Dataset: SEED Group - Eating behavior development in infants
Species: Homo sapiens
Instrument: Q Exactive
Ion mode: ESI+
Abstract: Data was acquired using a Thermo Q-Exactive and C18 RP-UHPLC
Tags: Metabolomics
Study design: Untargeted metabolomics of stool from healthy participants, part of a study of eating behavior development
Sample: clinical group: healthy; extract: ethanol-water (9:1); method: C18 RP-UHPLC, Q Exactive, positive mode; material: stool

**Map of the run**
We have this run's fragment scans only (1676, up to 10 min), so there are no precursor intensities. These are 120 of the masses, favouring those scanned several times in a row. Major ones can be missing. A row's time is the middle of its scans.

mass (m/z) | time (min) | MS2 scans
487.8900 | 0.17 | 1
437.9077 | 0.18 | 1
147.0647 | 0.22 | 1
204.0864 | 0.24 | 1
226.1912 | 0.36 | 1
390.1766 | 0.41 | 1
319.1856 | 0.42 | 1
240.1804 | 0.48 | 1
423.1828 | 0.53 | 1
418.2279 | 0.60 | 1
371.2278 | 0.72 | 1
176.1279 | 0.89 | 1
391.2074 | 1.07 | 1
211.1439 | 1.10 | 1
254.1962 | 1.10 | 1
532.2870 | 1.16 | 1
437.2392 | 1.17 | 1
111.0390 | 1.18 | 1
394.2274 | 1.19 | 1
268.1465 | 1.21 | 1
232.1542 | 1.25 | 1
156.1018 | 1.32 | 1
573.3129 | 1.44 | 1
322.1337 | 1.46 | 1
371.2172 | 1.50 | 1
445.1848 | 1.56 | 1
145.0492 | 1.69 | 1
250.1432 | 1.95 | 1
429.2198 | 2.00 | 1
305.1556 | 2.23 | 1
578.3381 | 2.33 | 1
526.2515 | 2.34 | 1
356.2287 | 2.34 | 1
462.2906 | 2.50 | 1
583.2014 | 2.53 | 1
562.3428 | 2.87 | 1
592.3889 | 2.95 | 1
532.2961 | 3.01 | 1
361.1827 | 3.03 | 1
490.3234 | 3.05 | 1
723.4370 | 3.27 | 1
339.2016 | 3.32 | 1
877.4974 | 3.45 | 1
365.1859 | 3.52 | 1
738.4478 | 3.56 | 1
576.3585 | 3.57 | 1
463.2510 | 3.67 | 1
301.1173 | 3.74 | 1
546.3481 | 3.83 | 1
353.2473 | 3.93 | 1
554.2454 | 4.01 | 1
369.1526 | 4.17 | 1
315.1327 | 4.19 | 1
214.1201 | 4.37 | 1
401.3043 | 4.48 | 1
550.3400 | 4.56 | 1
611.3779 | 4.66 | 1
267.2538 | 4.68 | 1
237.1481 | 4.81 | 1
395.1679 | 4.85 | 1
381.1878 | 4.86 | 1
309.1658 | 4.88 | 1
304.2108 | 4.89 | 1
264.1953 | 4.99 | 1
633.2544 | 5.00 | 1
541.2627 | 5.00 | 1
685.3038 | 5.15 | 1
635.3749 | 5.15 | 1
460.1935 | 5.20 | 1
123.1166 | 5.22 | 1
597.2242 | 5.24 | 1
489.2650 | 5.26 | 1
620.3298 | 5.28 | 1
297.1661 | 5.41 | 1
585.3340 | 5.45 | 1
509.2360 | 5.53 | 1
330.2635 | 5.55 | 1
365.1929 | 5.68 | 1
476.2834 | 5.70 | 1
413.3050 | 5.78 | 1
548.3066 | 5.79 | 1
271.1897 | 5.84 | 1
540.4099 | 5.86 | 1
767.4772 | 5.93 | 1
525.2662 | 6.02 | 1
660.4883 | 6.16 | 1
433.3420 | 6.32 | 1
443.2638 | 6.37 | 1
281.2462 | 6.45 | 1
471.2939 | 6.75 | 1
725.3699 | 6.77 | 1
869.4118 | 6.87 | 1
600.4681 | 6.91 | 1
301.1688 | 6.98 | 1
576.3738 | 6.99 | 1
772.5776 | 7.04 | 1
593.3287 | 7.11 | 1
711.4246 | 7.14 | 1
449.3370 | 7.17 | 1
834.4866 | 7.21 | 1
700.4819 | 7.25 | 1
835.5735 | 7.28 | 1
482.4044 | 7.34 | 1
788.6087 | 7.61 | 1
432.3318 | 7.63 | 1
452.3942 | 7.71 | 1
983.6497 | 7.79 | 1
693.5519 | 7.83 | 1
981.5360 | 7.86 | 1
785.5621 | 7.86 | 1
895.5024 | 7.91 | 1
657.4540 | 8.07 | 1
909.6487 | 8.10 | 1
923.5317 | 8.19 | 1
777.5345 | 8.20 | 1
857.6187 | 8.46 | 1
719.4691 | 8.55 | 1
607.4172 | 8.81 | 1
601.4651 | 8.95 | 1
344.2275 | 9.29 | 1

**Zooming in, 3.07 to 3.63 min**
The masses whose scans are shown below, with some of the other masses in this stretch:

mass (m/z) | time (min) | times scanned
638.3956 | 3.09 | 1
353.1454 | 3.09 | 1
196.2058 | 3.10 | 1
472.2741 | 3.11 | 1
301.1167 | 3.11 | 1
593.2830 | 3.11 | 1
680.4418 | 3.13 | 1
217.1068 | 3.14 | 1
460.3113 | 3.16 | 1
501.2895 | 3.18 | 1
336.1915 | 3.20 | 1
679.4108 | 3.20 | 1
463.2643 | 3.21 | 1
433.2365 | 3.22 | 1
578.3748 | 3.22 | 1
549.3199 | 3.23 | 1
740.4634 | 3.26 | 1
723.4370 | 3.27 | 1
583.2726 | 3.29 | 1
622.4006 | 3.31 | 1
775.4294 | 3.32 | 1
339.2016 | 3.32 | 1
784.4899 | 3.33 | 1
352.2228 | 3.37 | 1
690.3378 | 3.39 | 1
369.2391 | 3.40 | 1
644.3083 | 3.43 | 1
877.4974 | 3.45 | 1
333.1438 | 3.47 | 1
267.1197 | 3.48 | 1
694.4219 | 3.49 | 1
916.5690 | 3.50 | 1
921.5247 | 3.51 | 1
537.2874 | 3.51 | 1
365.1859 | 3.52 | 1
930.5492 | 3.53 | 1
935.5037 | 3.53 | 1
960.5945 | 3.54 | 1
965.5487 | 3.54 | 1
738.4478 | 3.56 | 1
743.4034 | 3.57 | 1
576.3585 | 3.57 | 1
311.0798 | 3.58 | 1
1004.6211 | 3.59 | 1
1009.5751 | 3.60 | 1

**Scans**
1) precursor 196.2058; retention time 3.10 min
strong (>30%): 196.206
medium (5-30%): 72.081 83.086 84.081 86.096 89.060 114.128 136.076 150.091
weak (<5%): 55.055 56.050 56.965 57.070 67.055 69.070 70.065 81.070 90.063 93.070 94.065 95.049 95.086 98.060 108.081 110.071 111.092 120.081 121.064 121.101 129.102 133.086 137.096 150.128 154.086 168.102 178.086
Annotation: Fragment formulas: 114.128 C7H16N+, 84.081 C5H10N+, 83.086 C6H11+. C13H26N+; most likely C13H25N as [M+H]+. No structure assigned. Estimated probability 0.83.
Structure candidates for C13H25N [M+H]+, most likely first:
- N,N-Dicyclohexylmethylamine, CN(C1CCCCC1)C1CCCCC1, p=22%
- other, p=78%

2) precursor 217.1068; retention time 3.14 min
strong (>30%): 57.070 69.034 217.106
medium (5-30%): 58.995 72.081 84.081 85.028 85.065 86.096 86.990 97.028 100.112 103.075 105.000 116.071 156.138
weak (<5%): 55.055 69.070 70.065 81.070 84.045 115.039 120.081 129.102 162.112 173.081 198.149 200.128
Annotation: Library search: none. Formula: undetermined. Precursor loses C5H8O4 to 85.065. Fragments with one fitting formula: 97.028 C5H5O2+, 85.065 C5H9O+, 85.028 C4H5O2+, 69.034 C4H5O+, 57.070 C4H9+.

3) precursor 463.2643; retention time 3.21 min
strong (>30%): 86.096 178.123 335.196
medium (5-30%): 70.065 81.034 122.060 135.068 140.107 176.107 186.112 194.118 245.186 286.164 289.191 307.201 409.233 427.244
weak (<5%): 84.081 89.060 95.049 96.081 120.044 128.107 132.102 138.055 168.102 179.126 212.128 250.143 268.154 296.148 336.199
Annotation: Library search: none. Ranked ion formulas (unconfirmed): C21H39N2O9+ 0.74. Under C21H39N2O9+: assigned ions: 178.123 C11H16NO+, 86.096 C5H12N+. Precursor loses 3 H2O to 409.233.

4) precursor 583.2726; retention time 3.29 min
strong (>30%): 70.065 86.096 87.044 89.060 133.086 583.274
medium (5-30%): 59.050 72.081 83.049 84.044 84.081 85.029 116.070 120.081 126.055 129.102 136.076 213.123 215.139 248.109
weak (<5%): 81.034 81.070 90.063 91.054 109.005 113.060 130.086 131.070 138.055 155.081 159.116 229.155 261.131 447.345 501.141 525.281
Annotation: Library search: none. Formula: undetermined. Fragments with one fitting formula: 89.060 C4H9O2+, 87.044 C4H7O2+, 86.096 C5H12N+, 72.081 C4H10N+, 70.065 C4H8N+.

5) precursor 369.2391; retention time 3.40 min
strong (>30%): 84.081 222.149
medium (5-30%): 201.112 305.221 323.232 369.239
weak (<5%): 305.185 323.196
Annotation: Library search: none. Ranked ion formulas (unconfirmed): C19H33N2O5+ 0.83. If right, neutral C19H32N2O5, [M+H]+. Under C19H33N2O5+: fragment formulas: 323.232 C18H31N2O3+, 305.221 C18H29N2O2+, 222.149 C13H20NO2+, 201.112 C10H17O4+, 84.081 C5H10N+.

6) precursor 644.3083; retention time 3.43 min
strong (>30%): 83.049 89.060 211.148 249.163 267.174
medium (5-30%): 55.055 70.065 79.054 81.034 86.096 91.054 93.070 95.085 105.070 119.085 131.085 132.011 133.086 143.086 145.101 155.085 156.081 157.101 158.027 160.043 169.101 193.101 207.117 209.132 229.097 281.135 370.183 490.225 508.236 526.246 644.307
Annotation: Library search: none. Formula: undetermined. Fragments with one fitting formula: 156.081 C11H10N+, 131.085 C10H11+, 105.070 C8H9+, 89.060 C4H9O2+, 83.049 C5H7O+.

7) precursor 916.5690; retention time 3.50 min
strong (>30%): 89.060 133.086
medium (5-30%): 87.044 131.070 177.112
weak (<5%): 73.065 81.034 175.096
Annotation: Fragments: 177.112 C8H17O4+, 89.060 C4H9O2+, 87.044 C4H7O2+. [M+NH4]+ of C40H82O21, probably OCCOCCOCCOCCOCCOCCOCCOCCOCCOCCOCCOCCOCCOCCOCCOCCOCCOCCOCCOCCO. Estimated probability 0.76.
Structure candidates for C40H82O21 [M+NH4]+, most likely first:
- OCCOCCOCCOCCOCCOCCOCCOCCOCCOCCOCCOCCOCCOCCOCCOCCOCCOCCOCCOCCO, p=76%
- other, p=24%

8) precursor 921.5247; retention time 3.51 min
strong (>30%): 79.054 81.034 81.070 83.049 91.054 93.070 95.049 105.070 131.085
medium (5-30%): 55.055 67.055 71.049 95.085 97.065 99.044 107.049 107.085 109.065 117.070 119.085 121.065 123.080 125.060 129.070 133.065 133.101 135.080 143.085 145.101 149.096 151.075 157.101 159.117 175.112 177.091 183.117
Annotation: Appears at about the same time as scan 7, and together they fit one molecule, C40H82O21, as [M+NH4]+ there and [M+Na]+ here. Tentatively OCCOCCOCCOCCOCCOCCOCCOCCOCCOCCOCCOCCOCCOCCOCCOCCOCCOCCOCCOCCO (C40H82O21, [M+Na]+). This scan alone may not settle the call. Estimated probability 0.60.
Structure candidates for C40H82O21 [M+Na]+, most likely first:
- OCCOCCOCCOCCOCCOCCOCCOCCOCCOCCOCCOCCOCCOCCOCCOCCOCCOCCOCCOCCO, p=60%
- other, p=40%

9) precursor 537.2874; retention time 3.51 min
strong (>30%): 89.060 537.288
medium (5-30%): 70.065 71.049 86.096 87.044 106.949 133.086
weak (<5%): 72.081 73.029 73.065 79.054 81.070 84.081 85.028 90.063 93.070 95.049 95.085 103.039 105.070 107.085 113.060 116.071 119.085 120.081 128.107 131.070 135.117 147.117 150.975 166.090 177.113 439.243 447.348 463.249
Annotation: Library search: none. Formula: undetermined. Fragments with one fitting formula: 89.060 C4H9O2+, 87.044 C4H7O2+, 86.096 C5H12N+, 71.049 C4H7O+, 70.065 C4H8N+.

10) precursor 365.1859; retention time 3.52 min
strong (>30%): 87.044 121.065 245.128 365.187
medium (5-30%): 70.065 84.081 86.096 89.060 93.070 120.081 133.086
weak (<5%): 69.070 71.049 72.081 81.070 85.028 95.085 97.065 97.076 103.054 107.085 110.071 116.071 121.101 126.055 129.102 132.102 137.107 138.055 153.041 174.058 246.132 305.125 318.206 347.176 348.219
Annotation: Assigned product ions: 245.128 C14H17N2O2+, 121.065 C8H9O+, 87.044 C4H7O2+, 70.065 C4H8N+. Ion formula probably C22H25N2O3+. Estimated probability 0.61.

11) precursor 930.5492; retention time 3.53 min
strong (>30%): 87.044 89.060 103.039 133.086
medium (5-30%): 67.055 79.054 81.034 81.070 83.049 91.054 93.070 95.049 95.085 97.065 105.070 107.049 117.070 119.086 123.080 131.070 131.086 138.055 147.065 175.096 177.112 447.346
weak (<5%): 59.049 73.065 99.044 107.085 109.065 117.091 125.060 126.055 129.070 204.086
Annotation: Ion formula probably C42H76N9O14+. This ion alone may not settle the call. Estimated probability 0.51.

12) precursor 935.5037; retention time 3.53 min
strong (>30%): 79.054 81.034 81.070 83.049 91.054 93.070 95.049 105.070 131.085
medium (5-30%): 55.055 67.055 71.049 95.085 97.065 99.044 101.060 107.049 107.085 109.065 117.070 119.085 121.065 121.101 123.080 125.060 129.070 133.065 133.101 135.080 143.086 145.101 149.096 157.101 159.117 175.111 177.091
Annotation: Ion formula probably C42H72N8NaO14+. This ion alone may not settle the call. Estimated probability 0.58.

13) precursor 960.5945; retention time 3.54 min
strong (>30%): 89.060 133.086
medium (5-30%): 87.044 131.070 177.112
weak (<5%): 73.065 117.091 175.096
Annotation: [M+NH4]+ of C42H86O22, probably OCCOCCOCCOCCOCCOCCOCCOCCOCCOCCOCCOCCOCCOCCOCCOCCOCCOCCOCCOCCOCCO. This scan alone may not settle the call. Estimated probability 0.72.
Structure candidates for C42H86O22 [M+NH4]+, most likely first:
- OCCOCCOCCOCCOCCOCCOCCOCCOCCOCCOCCOCCOCCOCCOCCOCCOCCOCCOCCOCCOCCO, p=72%
- other, p=28%

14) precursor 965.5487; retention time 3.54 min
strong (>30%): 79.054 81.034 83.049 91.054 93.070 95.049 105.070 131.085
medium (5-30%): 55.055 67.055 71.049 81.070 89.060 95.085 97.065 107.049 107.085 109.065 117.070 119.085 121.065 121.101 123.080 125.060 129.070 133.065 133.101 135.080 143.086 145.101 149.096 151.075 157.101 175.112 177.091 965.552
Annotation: Appears at about the same time as scan 13, and together they fit one molecule, C42H86O22, as [M+NH4]+ there and [M+Na]+ here. Without that clue: C44H85O22+; most likely C22H42O11 as [2M+H]+. No structure assigned. This ion alone may not settle the call. Estimated probability 0.76.

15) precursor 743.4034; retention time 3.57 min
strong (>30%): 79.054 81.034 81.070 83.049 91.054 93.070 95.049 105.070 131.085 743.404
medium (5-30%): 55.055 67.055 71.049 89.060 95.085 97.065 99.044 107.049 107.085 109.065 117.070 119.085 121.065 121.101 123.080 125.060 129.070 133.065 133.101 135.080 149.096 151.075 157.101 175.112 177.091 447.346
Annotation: C32H64NaO17+; most likely C32H64O17 as [M+Na]+. No structure assigned. Estimated probability 0.89. Likely class: Organooxygen compounds. This ion alone may not settle the call.

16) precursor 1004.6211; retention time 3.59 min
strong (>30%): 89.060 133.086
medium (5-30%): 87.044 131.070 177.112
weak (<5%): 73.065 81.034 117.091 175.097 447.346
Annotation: Fragment formulas: 177.112 C8H17O4+, 131.070 C6H11O3+, 89.060 C4H9O2+, 87.044 C4H7O2+. [M+NH4]+ of C44H90O23, probably OCCOCCOCCOCCOCCOCCOCCOCCOCCOCCOCCOCCOCCOCCOCCOCCOCCOCCOCCOCCOCCOCCO. Estimated probability 0.75.
Structure candidates for C44H90O23 [M+NH4]+, most likely first:
- OCCOCCOCCOCCOCCOCCOCCOCCOCCOCCOCCOCCOCCOCCOCCOCCOCCOCCOCCOCCOCCOCCO, p=75%
- other, p=25%

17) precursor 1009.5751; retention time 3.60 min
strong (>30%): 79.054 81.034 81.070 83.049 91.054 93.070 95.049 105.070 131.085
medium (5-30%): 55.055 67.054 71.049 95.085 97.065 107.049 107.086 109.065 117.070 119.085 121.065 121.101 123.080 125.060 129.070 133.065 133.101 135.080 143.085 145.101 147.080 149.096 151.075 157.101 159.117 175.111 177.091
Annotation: Comes out with scan 16, and together they fit one molecule, C44H90O23, as [M+NH4]+ there and [M+Na]+ here. [M+Na]+ of C44H90O23, probably OCCOCCOCCOCCOCCOCCOCCOCCOCCOCCOCCOCCOCCOCCOCCOCCOCCOCCOCCOCCOCCOCCO. Estimated probability 0.70. Likely class: Organooxygen compounds. This ion alone may not settle the call.

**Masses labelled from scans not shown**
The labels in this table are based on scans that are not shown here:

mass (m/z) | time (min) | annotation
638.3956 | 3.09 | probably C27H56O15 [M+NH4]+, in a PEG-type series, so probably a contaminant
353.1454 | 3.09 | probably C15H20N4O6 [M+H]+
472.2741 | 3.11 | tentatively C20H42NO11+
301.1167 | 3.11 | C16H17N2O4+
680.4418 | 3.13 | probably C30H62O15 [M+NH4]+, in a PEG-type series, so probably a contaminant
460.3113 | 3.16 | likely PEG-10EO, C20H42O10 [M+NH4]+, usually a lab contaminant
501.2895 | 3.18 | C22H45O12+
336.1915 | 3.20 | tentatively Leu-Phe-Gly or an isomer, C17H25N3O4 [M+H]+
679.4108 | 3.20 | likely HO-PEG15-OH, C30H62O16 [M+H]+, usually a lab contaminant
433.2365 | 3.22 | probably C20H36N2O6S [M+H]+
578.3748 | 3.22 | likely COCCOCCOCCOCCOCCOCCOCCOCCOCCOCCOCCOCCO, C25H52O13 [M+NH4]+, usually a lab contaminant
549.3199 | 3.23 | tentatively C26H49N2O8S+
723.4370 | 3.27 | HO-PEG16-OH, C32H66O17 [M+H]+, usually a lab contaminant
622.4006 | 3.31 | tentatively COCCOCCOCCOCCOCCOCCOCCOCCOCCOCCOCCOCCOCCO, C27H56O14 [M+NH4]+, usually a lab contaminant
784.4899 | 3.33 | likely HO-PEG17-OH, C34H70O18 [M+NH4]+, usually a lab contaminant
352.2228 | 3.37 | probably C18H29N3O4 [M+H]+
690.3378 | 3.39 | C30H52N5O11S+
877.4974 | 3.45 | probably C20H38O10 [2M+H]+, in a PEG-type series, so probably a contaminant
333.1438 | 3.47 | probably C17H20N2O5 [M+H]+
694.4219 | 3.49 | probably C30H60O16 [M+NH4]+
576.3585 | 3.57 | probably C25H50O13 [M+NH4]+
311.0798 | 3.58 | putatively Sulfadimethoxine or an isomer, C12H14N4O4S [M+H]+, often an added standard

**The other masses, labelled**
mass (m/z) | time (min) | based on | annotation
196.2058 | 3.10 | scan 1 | probably C13H25N [M+H]+
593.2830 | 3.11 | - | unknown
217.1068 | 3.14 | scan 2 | unknown
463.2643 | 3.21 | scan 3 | unknown
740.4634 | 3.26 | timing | probably [M+NH4]+ of the molecule that gives 723.4370 (HO-PEG16-OH), usually a lab contaminant
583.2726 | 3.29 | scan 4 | unknown
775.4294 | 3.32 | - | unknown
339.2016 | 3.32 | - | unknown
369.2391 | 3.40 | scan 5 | unknown
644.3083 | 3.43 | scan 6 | unknown
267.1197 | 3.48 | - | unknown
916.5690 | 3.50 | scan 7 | likely OCCOCCOCCOCCOCCOCCOCCOCCOCCOCCOCCOCCOCCOCCOCCOCCOCCOCCOCCOCCO, C40H82O21 [M+NH4]+, usually a lab contaminant
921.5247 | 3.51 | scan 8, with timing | probably [M+Na]+ of the molecule that gives 916.5690 (C40H82O21), usually a lab contaminant
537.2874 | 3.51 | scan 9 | unknown
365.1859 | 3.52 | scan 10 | tentatively C22H25N2O3+
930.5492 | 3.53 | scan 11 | tentatively C42H76N9O14+
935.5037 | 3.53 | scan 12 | tentatively C42H72N8NaO14+
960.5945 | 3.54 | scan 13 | likely OCCOCCOCCOCCOCCOCCOCCOCCOCCOCCOCCOCCOCCOCCOCCOCCOCCOCCOCCOCCOCCO, C42H86O22 [M+NH4]+, usually a lab contaminant
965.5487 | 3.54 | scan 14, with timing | probably C22H42O11 [2M+H]+, though it may just be [M+Na]+ of the molecule that gives 960.5945 (C42H86O22), usually a lab contaminant
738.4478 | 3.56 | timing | probably [M+NH4]+ of the molecule that gives 743.4034 (C32H64O17)
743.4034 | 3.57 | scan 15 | probably C32H64O17 [M+Na]+
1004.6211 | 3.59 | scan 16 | likely OCCOCCOCCOCCOCCOCCOCCOCCOCCOCCOCCOCCOCCOCCOCCOCCOCCOCCOCCOCCOCCOCCO, C44H90O23 [M+NH4]+, usually a lab contaminant
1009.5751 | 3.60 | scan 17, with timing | probably [M+Na]+ of the molecule that gives 1004.6211 (C44H90O23), usually a lab contaminant

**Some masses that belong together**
- At 3.27 min, 2 masses probably come from one molecule, HO-PEG16-OH (C32H66O17), usually a lab contaminant: 723.4370 [M+H]+ and 740.4634 [M+NH4]+.
- At 3.50 min, 2 masses probably come from one molecule, likely OCCOCCOCCOCCOCCOCCOCCOCCOCCOCCOCCOCCOCCOCCOCCOCCOCCOCCOCCOCCO (C40H82O21), usually a lab contaminant: 916.5690 [M+NH4]+ and 921.5247 [M+Na]+.
- At 3.57 min, 2 masses probably come from one molecule, C32H64O17: 743.4034 [M+Na]+ and 738.4478 [M+NH4]+.
- At 3.59 min, 2 masses probably come from one molecule, likely OCCOCCOCCOCCOCCOCCOCCOCCOCCOCCOCCOCCOCCOCCOCCOCCOCCOCCOCCOCCOCCOCCO (C44H90O23), usually a lab contaminant: 1004.6211 [M+NH4]+ and 1009.5751 [M+Na]+.